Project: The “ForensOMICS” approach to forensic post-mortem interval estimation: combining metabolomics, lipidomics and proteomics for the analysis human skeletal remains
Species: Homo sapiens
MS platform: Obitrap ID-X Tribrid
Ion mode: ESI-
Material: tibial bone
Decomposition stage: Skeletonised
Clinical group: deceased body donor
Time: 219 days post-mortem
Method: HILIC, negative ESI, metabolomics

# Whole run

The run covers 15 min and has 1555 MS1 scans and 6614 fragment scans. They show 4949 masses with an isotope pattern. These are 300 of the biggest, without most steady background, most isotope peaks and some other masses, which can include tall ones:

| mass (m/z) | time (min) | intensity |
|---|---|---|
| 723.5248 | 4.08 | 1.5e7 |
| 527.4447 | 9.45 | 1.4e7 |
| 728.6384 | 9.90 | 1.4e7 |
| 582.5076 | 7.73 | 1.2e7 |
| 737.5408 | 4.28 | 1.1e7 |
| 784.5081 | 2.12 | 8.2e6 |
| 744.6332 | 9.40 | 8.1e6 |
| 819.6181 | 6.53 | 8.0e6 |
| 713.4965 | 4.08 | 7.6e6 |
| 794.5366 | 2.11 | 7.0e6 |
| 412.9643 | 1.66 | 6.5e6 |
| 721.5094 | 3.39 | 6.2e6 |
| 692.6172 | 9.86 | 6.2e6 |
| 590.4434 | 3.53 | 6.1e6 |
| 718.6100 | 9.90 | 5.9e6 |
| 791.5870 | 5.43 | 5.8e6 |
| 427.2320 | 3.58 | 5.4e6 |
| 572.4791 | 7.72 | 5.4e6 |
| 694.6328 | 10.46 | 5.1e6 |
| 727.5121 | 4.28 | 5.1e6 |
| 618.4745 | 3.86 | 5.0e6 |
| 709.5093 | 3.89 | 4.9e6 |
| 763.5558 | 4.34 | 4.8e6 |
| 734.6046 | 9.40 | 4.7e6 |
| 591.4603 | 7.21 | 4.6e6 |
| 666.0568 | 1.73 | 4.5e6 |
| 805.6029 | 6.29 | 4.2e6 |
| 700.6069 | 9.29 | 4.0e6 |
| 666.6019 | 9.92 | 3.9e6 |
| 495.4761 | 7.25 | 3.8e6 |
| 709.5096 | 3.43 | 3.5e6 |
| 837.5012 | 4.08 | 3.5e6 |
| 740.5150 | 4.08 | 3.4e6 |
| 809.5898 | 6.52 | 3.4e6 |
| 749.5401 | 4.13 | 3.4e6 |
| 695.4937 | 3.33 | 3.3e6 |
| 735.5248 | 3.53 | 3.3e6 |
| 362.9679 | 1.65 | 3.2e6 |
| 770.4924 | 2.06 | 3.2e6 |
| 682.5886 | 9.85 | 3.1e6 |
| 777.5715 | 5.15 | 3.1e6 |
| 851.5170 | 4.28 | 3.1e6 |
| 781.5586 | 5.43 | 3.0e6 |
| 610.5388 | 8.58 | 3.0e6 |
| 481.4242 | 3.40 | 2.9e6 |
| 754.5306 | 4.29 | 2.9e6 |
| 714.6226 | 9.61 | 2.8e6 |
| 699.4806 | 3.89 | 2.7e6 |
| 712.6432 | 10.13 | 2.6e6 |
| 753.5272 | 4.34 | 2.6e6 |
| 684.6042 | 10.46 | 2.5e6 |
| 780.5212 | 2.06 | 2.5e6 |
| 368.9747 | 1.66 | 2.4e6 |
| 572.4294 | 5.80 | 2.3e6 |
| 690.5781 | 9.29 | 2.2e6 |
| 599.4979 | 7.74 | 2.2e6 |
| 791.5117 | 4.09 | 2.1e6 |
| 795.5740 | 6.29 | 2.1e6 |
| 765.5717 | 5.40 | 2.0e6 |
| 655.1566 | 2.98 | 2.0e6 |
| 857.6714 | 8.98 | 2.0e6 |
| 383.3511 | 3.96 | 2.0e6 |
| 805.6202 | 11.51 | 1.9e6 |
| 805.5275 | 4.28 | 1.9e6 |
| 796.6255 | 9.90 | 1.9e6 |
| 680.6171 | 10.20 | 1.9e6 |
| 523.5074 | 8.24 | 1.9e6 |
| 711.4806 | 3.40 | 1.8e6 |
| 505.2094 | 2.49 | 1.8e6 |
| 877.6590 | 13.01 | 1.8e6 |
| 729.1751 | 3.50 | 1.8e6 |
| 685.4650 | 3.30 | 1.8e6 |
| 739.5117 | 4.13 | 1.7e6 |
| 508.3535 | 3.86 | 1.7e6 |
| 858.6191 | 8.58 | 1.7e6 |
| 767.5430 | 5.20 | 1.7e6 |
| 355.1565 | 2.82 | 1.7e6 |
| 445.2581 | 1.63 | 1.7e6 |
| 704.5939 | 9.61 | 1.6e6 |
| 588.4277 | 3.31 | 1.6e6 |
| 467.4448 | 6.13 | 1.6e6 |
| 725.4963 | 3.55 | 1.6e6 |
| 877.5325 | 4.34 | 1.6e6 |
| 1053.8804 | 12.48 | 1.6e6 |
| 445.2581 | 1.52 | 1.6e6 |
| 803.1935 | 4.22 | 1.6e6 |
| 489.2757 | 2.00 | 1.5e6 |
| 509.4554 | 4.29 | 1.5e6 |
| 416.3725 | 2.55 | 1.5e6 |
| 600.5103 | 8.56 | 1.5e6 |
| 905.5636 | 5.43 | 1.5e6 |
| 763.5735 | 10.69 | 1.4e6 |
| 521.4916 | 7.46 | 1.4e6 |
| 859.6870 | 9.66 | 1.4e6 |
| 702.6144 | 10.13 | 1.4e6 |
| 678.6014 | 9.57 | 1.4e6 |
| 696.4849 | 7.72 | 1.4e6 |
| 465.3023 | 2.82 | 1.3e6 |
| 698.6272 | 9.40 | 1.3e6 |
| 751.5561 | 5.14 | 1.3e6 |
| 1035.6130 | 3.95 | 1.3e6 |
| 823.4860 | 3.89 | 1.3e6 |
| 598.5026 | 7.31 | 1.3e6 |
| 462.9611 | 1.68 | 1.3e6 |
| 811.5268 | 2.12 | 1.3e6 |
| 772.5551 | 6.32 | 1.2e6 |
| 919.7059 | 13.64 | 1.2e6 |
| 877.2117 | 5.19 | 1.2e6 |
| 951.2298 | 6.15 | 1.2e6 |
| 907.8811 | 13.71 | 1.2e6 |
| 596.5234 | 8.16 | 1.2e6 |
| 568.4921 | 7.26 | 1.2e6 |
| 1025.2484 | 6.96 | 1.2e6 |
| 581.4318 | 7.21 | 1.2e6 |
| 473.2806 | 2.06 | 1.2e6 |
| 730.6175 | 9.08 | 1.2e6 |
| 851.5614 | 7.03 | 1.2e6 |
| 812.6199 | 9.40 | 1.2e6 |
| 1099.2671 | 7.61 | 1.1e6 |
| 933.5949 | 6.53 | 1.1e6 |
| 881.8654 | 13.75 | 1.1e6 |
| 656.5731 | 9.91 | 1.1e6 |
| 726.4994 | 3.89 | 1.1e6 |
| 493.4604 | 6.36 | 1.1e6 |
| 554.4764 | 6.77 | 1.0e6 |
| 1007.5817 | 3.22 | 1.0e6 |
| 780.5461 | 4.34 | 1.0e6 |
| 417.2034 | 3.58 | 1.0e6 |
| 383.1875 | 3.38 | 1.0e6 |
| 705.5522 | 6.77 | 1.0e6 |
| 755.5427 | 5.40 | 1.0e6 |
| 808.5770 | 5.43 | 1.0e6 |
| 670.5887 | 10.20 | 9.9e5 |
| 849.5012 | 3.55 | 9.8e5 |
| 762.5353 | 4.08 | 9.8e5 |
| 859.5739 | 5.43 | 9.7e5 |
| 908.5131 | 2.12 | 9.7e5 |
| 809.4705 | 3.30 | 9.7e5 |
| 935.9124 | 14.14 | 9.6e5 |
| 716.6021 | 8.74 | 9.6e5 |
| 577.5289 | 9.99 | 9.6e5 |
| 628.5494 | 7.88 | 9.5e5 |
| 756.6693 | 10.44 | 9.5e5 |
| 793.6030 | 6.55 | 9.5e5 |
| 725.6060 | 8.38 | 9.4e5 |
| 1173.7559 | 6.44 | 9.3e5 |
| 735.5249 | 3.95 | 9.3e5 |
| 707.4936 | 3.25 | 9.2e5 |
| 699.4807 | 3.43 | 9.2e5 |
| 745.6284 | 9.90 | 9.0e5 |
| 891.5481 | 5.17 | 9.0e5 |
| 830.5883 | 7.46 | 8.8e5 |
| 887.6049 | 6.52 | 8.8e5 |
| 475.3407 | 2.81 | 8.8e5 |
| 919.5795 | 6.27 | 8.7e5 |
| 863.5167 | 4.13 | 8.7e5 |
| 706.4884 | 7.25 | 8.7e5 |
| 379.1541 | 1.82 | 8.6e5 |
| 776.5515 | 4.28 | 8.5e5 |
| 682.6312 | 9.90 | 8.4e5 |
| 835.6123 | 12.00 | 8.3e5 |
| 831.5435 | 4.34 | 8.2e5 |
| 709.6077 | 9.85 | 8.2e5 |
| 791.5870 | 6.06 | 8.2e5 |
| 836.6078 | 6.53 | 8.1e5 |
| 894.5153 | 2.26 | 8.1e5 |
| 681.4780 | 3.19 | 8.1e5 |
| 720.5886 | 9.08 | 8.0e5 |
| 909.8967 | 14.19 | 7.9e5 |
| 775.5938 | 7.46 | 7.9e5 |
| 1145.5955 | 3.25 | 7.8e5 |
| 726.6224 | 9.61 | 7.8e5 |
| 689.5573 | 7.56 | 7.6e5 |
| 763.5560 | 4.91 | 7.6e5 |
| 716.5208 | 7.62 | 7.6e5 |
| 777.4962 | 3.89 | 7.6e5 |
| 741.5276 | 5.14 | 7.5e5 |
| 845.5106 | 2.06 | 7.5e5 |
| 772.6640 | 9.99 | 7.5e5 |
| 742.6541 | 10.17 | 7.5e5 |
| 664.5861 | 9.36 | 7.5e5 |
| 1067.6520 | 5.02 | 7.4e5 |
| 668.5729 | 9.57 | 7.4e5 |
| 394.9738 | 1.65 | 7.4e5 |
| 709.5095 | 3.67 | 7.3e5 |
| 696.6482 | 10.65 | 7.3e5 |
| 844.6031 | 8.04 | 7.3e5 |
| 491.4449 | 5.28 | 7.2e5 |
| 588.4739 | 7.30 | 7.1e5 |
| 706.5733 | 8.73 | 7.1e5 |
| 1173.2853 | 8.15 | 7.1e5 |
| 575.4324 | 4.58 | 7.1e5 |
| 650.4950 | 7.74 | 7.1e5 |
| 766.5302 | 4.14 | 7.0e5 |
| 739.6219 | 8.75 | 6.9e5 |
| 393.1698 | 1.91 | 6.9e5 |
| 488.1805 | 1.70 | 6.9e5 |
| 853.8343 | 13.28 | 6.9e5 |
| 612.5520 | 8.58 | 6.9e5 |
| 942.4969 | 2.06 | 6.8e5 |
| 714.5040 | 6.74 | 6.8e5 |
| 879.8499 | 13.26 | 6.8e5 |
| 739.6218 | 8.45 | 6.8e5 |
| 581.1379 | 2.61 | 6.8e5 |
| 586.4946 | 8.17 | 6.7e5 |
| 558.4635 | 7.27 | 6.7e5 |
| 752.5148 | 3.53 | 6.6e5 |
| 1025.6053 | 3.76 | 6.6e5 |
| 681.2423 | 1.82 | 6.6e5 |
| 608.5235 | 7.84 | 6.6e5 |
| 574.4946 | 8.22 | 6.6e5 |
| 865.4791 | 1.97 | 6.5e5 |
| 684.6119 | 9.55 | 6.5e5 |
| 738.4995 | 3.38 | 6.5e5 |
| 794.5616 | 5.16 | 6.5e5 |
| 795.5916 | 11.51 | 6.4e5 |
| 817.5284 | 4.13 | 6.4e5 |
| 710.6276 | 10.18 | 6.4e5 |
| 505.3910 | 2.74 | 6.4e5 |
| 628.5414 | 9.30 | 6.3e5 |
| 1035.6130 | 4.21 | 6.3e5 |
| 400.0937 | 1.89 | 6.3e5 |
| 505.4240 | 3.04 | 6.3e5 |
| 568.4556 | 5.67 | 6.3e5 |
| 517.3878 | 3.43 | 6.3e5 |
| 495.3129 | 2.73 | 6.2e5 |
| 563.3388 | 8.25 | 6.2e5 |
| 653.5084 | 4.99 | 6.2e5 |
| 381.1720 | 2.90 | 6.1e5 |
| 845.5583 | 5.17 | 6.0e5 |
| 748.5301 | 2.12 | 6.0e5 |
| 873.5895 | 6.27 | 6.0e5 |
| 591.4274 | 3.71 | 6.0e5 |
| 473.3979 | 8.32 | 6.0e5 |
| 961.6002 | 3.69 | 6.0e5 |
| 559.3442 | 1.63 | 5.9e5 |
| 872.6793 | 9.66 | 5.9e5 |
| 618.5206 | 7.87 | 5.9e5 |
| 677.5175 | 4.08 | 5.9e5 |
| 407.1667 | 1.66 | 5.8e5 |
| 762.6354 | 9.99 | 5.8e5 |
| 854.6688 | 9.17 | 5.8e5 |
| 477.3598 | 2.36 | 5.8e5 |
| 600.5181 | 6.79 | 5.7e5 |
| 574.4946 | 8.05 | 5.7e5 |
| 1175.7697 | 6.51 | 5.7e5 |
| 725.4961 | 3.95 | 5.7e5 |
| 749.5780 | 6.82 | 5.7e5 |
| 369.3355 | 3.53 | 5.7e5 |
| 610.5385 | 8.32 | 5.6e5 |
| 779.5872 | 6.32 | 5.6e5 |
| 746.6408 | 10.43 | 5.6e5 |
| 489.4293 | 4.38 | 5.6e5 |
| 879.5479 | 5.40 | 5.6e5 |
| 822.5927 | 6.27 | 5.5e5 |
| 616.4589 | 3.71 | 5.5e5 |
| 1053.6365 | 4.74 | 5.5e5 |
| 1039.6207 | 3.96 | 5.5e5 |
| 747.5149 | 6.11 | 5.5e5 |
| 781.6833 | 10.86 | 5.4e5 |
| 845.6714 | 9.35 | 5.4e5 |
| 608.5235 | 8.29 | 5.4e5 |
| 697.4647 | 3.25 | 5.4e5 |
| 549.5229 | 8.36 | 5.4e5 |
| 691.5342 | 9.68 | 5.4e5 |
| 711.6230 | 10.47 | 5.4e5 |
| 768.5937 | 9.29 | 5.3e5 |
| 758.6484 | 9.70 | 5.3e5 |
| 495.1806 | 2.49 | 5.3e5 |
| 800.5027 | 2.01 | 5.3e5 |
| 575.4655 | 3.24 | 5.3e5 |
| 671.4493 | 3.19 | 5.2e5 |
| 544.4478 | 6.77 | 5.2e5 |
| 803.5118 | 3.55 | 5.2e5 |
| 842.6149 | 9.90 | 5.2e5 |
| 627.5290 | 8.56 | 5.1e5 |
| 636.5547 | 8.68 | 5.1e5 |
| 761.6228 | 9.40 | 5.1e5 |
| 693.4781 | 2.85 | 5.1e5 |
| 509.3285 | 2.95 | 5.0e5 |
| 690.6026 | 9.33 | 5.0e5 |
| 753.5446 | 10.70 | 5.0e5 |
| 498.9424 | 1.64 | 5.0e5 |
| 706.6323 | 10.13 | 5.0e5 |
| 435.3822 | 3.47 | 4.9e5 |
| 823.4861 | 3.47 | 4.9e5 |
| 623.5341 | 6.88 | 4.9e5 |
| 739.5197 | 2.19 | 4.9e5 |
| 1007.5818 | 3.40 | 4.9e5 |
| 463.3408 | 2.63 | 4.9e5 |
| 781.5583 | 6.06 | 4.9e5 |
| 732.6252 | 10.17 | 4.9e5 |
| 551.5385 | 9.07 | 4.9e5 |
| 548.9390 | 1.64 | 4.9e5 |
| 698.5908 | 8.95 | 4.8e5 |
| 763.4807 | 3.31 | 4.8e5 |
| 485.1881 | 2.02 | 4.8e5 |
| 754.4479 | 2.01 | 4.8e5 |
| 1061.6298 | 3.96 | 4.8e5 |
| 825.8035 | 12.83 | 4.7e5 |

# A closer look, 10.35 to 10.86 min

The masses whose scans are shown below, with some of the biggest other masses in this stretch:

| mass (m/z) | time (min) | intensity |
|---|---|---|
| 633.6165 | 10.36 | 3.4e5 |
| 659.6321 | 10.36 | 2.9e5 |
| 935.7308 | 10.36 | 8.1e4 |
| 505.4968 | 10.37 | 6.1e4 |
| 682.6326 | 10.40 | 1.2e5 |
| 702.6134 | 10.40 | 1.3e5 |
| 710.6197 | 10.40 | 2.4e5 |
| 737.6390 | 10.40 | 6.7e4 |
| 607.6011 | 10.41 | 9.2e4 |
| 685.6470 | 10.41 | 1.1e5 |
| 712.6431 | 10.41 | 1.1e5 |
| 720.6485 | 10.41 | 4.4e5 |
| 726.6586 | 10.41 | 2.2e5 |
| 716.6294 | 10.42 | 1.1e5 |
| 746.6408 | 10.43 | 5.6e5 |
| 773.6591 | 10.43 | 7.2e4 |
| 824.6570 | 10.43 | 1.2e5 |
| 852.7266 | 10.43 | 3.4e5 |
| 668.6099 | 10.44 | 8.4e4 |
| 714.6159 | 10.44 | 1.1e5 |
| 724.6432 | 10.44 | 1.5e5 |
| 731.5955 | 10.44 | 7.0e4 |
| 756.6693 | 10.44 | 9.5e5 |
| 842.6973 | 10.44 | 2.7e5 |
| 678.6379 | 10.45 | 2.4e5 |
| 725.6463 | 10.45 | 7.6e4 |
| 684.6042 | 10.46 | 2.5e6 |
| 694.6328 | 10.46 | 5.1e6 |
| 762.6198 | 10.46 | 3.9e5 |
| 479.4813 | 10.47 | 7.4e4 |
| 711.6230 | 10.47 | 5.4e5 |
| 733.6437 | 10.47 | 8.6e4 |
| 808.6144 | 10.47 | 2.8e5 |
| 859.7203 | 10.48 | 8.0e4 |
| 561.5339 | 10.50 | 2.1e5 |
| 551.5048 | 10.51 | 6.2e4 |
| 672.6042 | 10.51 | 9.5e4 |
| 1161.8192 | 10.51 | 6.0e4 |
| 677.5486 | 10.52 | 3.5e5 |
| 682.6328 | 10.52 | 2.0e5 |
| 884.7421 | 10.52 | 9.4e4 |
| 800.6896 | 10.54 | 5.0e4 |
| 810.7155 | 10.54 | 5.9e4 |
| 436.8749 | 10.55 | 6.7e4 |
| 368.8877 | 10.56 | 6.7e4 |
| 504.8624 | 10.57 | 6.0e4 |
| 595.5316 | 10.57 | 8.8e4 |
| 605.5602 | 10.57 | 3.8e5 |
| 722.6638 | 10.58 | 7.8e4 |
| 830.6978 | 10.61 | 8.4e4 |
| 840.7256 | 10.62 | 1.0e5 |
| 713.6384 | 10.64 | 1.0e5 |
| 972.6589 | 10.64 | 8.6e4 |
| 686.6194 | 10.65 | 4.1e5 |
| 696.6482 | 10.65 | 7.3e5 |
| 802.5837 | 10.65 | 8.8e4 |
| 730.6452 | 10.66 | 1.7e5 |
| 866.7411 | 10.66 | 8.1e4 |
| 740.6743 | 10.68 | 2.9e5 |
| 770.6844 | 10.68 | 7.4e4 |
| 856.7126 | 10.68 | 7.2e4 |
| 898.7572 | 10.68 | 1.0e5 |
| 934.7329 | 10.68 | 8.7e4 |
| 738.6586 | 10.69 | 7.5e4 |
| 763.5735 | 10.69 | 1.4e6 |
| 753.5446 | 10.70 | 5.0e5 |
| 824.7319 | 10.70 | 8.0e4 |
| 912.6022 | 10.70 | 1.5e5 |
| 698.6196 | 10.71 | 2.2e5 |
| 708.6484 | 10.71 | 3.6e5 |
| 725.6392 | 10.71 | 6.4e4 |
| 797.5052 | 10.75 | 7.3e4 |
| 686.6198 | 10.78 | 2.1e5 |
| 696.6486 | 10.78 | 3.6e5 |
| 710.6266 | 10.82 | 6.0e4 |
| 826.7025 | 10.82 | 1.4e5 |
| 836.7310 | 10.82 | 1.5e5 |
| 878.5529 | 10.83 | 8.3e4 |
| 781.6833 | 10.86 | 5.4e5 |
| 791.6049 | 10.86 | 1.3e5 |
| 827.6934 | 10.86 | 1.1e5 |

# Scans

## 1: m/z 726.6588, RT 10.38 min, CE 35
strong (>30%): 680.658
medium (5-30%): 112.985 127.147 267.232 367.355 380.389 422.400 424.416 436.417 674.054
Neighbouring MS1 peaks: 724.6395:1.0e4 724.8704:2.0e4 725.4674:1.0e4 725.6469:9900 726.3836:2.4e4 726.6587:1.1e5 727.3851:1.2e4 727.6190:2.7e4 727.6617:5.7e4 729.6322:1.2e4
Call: Ion C44H88NO6-, likely [M+HCOO]- of C43H87NO4; structure open. (p = 0.95). Likely class: Sphingolipids.
Assigned peaks:
- 267.232 = C17H31O2-
- 367.355 = C24H47O2-
- 380.389 = C25H50NO-
- 422.400 = C27H52NO2-
- 424.416 = C27H54NO2-
- 436.417 = C28H54NO2-
- 680.658 = C43H86NO4- loss of CH2O2

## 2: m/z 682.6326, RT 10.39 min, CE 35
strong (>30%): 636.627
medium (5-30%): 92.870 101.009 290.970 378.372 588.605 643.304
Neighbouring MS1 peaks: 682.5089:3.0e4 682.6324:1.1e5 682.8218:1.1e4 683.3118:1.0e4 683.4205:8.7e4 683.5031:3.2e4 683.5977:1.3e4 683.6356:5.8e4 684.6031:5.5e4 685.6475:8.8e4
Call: The ion is C42H84NO5-. (p = 1.00).
Assigned peaks:
- 378.372 = C25H48NO-
- 588.605 = C40H78NO- loss of C2H6O4
- 636.627 = C41H82NO3- loss of CH2O2

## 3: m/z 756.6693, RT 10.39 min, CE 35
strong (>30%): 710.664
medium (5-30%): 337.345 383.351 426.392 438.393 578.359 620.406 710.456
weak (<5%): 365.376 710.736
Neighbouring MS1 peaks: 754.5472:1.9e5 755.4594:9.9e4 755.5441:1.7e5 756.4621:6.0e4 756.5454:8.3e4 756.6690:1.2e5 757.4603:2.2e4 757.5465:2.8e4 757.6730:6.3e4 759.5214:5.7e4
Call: The ion is C45H90NO7-. (p = 1.00).
Assigned peaks:
- 337.345 = C23H45O-
- 383.351 = C24H47O3-
- 426.392 = C26H52NO3-
- 438.393 = C27H52NO3-
- 710.664 = C44H88NO5- loss of CH2O2

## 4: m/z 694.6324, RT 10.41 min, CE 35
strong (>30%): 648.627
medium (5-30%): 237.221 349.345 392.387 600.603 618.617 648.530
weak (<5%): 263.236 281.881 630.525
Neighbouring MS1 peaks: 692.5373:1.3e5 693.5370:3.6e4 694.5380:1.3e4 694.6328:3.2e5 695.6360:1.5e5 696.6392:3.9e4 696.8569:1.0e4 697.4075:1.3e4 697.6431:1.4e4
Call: The ion is C43H84NO5-. (p = 1.00). Likely class: Sphingolipids.
Assigned peaks:
- 237.221 = C16H29O-
- 263.236 = C18H31O-
- 349.345 = C24H45O-
- 392.387 = C26H50NO-
- 600.603 = C41H78NO- loss of C2H6O4
- 618.617 = C41H80NO2- loss of C2H4O3
- 648.627 = C42H82NO3- loss of CH2O2

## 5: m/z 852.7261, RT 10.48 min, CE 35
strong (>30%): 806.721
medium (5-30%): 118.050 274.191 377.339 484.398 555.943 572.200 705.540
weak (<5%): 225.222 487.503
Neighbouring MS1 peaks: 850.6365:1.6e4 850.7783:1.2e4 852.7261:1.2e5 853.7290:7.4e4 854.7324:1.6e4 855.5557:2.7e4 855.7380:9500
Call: Ion formula probably C51H98NO8-. (p = 0.80).
Assigned peaks:
- 118.050 = C4H8NO3-
- 225.222 = C15H29O-
- 377.339 = C25H45O2-
- 484.398 = C28H54NO5-
- 806.721 = C50H96NO6- loss of CH2O2

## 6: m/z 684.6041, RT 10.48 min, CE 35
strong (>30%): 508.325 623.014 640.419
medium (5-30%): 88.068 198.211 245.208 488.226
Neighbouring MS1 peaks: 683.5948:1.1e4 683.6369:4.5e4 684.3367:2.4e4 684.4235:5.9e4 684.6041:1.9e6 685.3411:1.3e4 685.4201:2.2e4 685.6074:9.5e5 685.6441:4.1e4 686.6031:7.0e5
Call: Comes out with scan 4, and together they fit one molecule, C42H83NO3, as [M+HCOO]- there and [M+Cl]- here. The ion is then C42H83ClNO3-.

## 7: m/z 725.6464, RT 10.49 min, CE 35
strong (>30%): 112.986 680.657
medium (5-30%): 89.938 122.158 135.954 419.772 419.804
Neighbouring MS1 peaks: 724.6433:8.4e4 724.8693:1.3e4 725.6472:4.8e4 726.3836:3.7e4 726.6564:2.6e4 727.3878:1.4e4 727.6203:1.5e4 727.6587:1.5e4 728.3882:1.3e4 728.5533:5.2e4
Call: The ion is C44H86NO6-. The selected precursor is its M+1 isotope peak.

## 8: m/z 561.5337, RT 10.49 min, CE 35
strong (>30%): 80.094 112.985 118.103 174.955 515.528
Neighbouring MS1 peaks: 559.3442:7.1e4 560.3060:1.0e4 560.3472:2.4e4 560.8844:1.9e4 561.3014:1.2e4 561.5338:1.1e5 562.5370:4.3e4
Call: Likely inorganic or metal-containing ion. (p = 0.65)

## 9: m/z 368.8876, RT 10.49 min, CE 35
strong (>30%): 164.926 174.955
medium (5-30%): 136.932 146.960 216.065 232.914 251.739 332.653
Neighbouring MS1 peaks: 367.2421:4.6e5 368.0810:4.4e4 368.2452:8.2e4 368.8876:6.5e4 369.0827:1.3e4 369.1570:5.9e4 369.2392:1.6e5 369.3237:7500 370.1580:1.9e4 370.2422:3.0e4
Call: Likely inorganic or metal-containing ion. (p = 0.80) The spectrum may be mixed.

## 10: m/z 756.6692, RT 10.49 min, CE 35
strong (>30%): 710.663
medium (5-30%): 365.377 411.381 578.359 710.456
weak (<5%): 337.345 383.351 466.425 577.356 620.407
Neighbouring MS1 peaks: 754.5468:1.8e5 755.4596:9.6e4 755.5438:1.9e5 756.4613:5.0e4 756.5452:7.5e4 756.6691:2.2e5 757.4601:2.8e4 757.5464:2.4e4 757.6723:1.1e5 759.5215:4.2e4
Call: The ion is C45H90NO7-. (p = 1.00). Likely class: Sphingolipids.
Assigned peaks:
- 337.345 = C23H45O-
- 365.377 = C25H49O-
- 383.351 = C24H47O3-
- 411.381 = C26H51O3-
- 710.663 = C44H88NO5- loss of CH2O2

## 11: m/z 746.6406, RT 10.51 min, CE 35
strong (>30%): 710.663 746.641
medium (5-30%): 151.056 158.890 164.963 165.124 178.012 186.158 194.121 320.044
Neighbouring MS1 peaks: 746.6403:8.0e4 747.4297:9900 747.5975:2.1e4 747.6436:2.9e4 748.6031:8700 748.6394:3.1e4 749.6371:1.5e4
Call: Elutes with scan 3, and the two masses fit one molecule, C44H89NO5, as [M+HCOO]- there and [M+Cl]- here. So this ion is probably C44H89ClNO5-.

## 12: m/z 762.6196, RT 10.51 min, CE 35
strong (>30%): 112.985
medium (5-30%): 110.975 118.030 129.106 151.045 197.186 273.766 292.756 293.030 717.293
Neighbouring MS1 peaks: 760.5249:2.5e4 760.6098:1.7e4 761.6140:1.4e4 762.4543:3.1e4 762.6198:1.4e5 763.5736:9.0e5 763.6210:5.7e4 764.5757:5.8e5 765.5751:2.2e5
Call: Comes out with scan 4, and the two masses fit one molecule, C42H83NO3, as [M+HCOO]- there and [M+HCOO+HCOONa]- here. That would make the ion C44H85NNaO7-.
Assigned peaks:
- 112.985 = C2H2NaO4-
- 118.030 = C7H4NO-

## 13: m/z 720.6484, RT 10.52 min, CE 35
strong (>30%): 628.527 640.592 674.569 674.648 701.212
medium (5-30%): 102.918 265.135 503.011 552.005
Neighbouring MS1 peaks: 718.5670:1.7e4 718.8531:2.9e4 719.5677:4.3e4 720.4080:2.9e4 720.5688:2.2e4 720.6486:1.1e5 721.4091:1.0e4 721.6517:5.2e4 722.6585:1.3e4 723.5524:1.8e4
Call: Ion formula probably C45H86NO5-. Some main peaks are unassigned, so the spectrum may be mixed.

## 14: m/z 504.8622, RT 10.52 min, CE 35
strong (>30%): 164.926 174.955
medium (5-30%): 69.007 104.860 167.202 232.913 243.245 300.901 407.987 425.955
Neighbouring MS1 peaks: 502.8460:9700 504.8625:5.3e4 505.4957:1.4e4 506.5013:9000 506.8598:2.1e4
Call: Likely inorganic or metal-containing ion. This scan alone may not settle the call. (p = 0.78)

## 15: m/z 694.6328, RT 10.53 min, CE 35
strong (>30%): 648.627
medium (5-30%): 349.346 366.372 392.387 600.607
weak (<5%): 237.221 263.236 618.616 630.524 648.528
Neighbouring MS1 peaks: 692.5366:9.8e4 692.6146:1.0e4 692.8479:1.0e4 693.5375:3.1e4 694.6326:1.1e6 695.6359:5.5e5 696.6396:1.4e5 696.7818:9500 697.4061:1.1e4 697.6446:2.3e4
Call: The ion is C43H84NO5-. (p = 1.00). Likely class: Sphingolipids.
Assigned peaks:
- 237.221 = C16H29O-
- 349.346 = C24H45O-
- 366.372 = C24H48NO-
- 392.387 = C26H50NO-
- 600.607 = C41H78NO- loss of C2H6O4
- 618.616 = C41H80NO2- loss of C2H4O3
- 648.627 = C42H82NO3- loss of CH2O2

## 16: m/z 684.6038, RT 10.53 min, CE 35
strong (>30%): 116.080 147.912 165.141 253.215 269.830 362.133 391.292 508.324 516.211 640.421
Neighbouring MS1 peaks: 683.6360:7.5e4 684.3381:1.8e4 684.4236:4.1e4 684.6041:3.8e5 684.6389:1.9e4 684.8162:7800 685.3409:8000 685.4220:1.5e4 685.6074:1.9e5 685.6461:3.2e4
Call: Comes out with scan 4, and together they fit one molecule, C42H83NO3, as [M+HCOO]- there and [M+Cl]- here. The ion is then C42H83ClNO3-.

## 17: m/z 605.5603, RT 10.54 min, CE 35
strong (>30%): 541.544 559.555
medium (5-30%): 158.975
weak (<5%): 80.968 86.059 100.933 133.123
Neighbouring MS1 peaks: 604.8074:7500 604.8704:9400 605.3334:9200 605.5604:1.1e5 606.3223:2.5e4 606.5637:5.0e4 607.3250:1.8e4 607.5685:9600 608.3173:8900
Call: Likely inorganic or metal-containing ion. (p = 0.80)

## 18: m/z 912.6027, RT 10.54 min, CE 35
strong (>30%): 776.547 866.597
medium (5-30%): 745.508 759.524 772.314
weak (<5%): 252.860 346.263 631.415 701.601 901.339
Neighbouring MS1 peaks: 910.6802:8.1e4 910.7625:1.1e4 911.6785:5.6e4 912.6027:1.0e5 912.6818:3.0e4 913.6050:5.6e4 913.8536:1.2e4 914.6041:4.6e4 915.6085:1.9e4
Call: Ion formula probably C49H87NO12P-. This ion alone may not settle the call.

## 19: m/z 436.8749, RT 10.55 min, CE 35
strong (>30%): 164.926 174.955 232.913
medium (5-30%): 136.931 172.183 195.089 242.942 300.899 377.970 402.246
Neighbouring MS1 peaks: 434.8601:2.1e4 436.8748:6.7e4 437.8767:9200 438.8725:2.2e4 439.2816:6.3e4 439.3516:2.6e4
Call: Likely inorganic or metal-containing ion. (p = 0.80)

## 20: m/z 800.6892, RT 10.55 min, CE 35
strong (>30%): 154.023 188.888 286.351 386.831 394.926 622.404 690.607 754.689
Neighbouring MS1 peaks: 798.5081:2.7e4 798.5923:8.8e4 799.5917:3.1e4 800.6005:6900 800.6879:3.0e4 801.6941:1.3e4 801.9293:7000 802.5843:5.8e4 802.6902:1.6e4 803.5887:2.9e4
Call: Ion formula probably C47H94NO8-. This scan alone may not settle the call. Some main peaks are unassigned, so the spectrum may be mixed.

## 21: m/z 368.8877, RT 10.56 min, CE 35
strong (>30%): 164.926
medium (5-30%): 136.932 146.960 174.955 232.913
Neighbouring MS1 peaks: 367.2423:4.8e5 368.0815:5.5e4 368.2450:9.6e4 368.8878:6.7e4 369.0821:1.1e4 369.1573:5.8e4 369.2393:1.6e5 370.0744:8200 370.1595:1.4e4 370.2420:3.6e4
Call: Likely inorganic or metal-containing ion. (p = 0.80) The spectrum may be mixed.

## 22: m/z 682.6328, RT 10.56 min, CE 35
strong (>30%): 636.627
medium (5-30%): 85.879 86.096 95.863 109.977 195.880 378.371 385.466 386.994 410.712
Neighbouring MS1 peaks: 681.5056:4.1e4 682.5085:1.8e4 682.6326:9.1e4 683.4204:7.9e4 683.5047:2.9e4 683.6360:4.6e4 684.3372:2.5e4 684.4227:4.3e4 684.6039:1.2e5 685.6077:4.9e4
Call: Ion formula probably C42H84NO5-. (p = 0.76).
Assigned peaks:
- 86.096 = C5H12N-
- 378.371 = C25H48NO-
- 636.627 = C41H82NO3- loss of CH2O2

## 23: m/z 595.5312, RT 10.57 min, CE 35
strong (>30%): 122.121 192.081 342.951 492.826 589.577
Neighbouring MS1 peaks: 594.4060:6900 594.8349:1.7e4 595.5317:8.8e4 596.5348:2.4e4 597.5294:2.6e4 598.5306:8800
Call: Likely inorganic or metal-containing ion. (p = 0.65)

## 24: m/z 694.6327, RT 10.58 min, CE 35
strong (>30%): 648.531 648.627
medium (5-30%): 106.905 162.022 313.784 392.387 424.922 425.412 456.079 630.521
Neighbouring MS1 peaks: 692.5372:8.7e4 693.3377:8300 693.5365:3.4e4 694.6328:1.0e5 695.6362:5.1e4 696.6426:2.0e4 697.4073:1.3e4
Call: Ion formula probably C43H84NO5-. Some main peaks are unassigned, so the spectrum may be mixed.

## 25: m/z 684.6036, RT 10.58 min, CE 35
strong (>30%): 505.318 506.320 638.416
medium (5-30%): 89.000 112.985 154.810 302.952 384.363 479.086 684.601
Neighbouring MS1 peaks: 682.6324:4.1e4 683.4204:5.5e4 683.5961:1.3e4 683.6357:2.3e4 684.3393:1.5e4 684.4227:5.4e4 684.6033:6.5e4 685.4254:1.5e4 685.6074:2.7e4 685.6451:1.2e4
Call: Appears at about the same time as scan 4, and the two masses fit one molecule, C42H83NO3, as [M+HCOO]- there and [M+Cl]- here. So this ion is probably C42H83ClNO3-.

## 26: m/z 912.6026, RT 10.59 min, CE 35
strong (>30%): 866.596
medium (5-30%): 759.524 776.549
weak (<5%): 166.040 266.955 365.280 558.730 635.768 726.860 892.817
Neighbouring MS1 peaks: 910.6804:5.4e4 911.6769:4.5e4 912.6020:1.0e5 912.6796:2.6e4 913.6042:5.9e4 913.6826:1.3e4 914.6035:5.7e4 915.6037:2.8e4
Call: Ion formula probably C49H87NO12P-. This ion alone may not settle the call.

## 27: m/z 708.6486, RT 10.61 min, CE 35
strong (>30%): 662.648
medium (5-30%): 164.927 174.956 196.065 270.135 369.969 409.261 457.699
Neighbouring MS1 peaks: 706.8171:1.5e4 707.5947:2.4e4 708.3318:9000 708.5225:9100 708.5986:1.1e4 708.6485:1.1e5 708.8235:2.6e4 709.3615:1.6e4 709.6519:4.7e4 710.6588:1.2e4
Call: Probably Cer 43:1;O2, C43H85NO3, as [M+HCOO]-.

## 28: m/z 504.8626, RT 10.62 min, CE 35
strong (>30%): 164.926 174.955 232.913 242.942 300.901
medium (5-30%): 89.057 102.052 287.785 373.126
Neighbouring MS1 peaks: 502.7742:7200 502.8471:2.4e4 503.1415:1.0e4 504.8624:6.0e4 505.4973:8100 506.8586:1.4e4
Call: Likely inorganic or metal-containing ion. (p = 0.80)

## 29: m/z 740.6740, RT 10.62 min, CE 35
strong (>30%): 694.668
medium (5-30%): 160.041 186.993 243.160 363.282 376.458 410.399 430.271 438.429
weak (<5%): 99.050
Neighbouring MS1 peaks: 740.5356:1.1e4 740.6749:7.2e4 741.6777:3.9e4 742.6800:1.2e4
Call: The ion is C45H90NO6-. (p = 1.00).
Assigned peaks:
- 243.160 = C13H23O4-
- 410.399 = C26H52NO2-
- 438.429 = C28H56NO2-
- 694.668 = C44H88NO4- loss of CH2O2

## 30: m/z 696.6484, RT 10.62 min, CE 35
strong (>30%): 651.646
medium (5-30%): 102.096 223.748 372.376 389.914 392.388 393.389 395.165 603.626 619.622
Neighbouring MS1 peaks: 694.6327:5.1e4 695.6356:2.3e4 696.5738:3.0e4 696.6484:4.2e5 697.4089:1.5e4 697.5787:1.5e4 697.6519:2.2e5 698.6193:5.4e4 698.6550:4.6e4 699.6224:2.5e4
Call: Ion formula probably C43H86NO5-. (p = 0.71). Likely class: Sphingolipids.
Assigned peaks:
- 392.388 = C26H50NO-

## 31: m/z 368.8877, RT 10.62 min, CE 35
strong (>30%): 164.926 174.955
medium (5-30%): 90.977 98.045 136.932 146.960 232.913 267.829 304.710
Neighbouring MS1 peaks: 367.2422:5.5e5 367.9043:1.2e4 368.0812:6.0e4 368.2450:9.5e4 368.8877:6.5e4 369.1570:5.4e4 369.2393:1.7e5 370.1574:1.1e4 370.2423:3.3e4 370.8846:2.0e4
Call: Likely inorganic or metal-containing ion. (p = 0.80) The spectrum may be mixed.

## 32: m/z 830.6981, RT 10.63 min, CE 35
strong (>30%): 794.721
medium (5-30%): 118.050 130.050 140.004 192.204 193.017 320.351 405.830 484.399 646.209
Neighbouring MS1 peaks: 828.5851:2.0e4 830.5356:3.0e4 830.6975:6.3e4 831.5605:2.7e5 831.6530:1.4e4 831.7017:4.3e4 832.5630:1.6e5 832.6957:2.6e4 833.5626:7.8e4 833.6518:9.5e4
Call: Neutral losses: HCl to 794.721.

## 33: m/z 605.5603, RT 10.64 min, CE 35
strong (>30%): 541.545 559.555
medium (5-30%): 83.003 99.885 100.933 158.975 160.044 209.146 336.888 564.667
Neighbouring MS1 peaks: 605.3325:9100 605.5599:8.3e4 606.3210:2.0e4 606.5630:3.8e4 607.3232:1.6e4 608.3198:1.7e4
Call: Likely inorganic or metal-containing ion. (p = 0.80)

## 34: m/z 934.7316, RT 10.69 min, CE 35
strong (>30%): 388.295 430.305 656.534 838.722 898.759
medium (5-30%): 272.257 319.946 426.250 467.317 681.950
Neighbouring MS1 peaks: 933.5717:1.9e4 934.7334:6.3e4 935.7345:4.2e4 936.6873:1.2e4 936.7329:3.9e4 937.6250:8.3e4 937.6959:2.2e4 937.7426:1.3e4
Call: Neutral losses: HCl to 898.759.

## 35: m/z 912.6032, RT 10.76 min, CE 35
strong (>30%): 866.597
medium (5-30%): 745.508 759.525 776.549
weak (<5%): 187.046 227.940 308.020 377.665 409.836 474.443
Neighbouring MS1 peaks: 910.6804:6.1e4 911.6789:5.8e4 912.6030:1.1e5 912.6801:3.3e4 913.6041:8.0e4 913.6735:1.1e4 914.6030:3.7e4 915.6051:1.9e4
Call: Ion formula probably C49H87NO12P-. This ion alone may not settle the call.

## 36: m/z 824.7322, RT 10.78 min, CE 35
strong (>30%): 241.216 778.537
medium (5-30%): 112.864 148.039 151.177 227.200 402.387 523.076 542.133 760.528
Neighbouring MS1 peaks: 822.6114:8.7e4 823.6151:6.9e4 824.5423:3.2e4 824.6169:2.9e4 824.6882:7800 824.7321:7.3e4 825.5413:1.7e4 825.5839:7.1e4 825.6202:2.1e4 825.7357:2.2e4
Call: The ion is C50H98NO7-. Some main peaks are unassigned, so the spectrum may be mixed.

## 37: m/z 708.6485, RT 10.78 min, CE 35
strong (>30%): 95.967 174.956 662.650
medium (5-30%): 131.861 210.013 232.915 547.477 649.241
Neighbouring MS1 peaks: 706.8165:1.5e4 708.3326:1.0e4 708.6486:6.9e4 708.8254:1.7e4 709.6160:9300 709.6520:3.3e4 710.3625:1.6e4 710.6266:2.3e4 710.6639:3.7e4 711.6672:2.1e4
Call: Ion formula probably C44H86NO5-. Some main peaks are unassigned, so the spectrum may be mixed.

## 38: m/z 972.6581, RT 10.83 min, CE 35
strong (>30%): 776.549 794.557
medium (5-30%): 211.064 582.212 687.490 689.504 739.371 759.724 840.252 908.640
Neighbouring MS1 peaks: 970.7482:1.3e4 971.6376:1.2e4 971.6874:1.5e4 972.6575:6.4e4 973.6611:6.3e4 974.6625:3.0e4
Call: Neutral losses: CH2O2 + H2O to 908.640.

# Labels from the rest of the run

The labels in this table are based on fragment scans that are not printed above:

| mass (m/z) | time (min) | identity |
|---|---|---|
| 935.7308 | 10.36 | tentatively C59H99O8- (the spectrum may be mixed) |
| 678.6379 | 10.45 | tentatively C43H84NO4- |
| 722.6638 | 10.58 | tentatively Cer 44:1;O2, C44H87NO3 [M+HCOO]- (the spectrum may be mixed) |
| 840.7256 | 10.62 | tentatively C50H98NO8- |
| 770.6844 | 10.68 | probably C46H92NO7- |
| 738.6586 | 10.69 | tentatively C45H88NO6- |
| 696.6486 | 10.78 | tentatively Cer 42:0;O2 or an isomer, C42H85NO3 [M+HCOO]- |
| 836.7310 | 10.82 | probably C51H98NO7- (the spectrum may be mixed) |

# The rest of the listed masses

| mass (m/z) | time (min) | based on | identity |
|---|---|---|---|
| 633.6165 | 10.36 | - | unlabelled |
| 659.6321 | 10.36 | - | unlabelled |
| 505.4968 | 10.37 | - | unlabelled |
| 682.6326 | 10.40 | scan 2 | C42H84NO5- |
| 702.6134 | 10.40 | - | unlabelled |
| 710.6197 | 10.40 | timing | probably [M+Cl]- of the molecule that gives 720.6485 (tentatively C44H85NO3) |
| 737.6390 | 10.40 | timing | probably [M+NO3]- of the molecule that gives 720.6485 (tentatively C44H85NO3) |
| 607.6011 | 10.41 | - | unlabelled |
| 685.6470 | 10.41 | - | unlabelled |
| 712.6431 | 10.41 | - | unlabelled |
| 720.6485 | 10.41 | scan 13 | tentatively C45H86NO5- (the spectrum may be mixed), which with 710.6197 and 737.6390 fits [M+HCOO]- of C44H85NO3 |
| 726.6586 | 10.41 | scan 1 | probably C43H87NO4 [M+HCOO]- |
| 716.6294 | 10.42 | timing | probably [M+Cl]- of the molecule that gives 726.6586 (C43H87NO4) |
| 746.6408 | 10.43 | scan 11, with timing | probably [M+Cl]- of the molecule that gives 756.6693 (C44H89NO5) |
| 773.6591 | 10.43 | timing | probably [M+NO3]- of the molecule that gives 756.6693 (C44H89NO5) |
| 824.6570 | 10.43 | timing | probably [M+HCOO+HCOONa]- of the molecule that gives 756.6693 (C44H89NO5) |
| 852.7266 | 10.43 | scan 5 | tentatively C51H98NO8- |
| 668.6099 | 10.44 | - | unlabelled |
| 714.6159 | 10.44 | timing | probably [M+Cl]- of the molecule that gives 678.6379 (tentatively C43H85NO4) |
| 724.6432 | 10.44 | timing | probably [M+HCOO]- of the molecule that gives 678.6379 (tentatively C43H85NO4) |
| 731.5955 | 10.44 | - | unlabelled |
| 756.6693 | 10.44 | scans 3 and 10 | C45H90NO7-, which with 746.6408, 773.6591 and 824.6570 fits [M+HCOO]- of C44H89NO5 |
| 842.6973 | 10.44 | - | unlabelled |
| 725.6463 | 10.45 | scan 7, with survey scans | probably an isotope peak of 724.6432 |
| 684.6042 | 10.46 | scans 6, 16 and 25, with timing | probably [M+Cl]- of the molecule that gives 694.6328 (C42H83NO3) |
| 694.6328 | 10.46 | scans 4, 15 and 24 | C43H84NO5-, which with 684.6042, 711.6230 and 762.6198 fits [M+HCOO]- of C42H83NO3 |
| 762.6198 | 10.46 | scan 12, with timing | probably [M+HCOO+HCOONa]- of the molecule that gives 694.6328 (C42H83NO3) |
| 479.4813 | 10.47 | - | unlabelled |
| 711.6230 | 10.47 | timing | probably [M+NO3]- of the molecule that gives 694.6328 (C42H83NO3) |
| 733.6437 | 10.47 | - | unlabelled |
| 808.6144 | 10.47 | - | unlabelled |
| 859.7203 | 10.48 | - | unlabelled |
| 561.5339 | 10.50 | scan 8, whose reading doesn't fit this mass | unlabelled |
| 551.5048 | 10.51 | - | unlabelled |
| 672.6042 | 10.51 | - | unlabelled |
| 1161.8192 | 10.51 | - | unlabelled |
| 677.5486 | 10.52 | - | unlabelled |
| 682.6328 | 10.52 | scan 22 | tentatively C42H84NO5- |
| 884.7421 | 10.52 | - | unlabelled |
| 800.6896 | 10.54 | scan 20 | tentatively C47H94NO8- (the spectrum may be mixed) |
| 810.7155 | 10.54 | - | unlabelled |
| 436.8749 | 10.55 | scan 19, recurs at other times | probably an inorganic or metal-containing ion (perhaps background, or a peak's tail) |
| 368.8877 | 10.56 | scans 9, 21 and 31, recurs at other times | probably an inorganic or metal-containing ion (perhaps background, or a peak's tail) |
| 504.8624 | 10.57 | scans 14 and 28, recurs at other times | probably an inorganic or metal-containing ion (perhaps background, or a peak's tail) |
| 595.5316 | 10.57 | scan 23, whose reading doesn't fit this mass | unlabelled |
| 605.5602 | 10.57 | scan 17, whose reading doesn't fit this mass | unlabelled |
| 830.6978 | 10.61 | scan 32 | unlabelled |
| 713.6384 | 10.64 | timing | probably [M+NO3]- of the molecule that gives 696.6482 (tentatively C42H85NO3) |
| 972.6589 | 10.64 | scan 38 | unlabelled |
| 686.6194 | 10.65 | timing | probably [M+Cl]- of the molecule that gives 696.6482 (tentatively C42H85NO3) |
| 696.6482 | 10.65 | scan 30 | tentatively C43H86NO5-, which with 686.6194 and 713.6384 fits [M+HCOO]- of C42H85NO3 |
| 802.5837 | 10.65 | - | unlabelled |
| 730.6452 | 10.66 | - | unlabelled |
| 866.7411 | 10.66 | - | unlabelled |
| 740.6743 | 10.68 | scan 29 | C45H90NO6- |
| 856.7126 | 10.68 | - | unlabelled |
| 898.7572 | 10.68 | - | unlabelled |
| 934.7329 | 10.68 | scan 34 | unlabelled |
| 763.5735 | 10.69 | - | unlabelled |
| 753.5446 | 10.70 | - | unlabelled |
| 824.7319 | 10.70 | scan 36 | probably C50H98NO7- (the spectrum may be mixed) |
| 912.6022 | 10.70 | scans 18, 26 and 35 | tentatively C49H87NO12P- |
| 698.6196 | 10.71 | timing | probably [M+Cl]- of the molecule that gives 708.6484 (likely Cer 43:1;O2) |
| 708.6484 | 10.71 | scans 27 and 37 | likely Cer 43:1;O2, C43H85NO3 [M+HCOO]- |
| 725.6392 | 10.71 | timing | probably [M+NO3]- of the molecule that gives 708.6484 (likely Cer 43:1;O2) |
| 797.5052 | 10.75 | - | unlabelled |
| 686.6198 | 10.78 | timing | probably [M+Cl]- of the molecule that gives 696.6486 (tentatively Cer 42:0;O2 or an isomer) |
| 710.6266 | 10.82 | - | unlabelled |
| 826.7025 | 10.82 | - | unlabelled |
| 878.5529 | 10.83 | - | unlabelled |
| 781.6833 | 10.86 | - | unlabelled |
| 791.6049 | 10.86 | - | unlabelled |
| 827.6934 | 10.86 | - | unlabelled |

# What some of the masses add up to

- At 10.41 min, 2 masses probably come from one molecule, C43H87NO4: 726.6586 [M+HCOO]- and 716.6294 [M+Cl]-.
- At 10.41 min, 3 masses probably come from one molecule, C44H85NO3: 720.6485 [M+HCOO]-, 710.6197 [M+Cl]- and 737.6390 [M+NO3]-.
- At 10.44 min, 4 masses probably come from one molecule, C44H89NO5: 756.6693 [M+HCOO]-, 746.6408 [M+Cl]-, 773.6591 [M+NO3]- and 824.6570 [M+HCOO+HCOONa]-.
- At 10.45 min, 3 masses probably come from one molecule, C43H85NO4: 678.6379 [M-H]-, 724.6432 [M+HCOO]- and 714.6159 [M+Cl]-.
- At 10.46 min, 4 masses probably come from one molecule, C42H83NO3: 694.6328 [M+HCOO]-, 684.6042 [M+Cl]-, 711.6230 [M+NO3]- and 762.6198 [M+HCOO+HCOONa]-.
- At 10.65 min, 3 masses probably come from one molecule, C42H85NO3: 696.6482 [M+HCOO]-, 686.6194 [M+Cl]- and 713.6384 [M+NO3]-.
- At 10.71 min, 3 masses probably come from one molecule, likely Cer 43:1;O2 (C43H85NO3): 708.6484 [M+HCOO]-, 698.6196 [M+Cl]- and 725.6392 [M+NO3]-.
- At 10.78 min, 2 masses probably come from one molecule, tentatively Cer 42:0;O2 or an isomer (C42H85NO3): 696.6486 [M+HCOO]- and 686.6198 [M+Cl]-.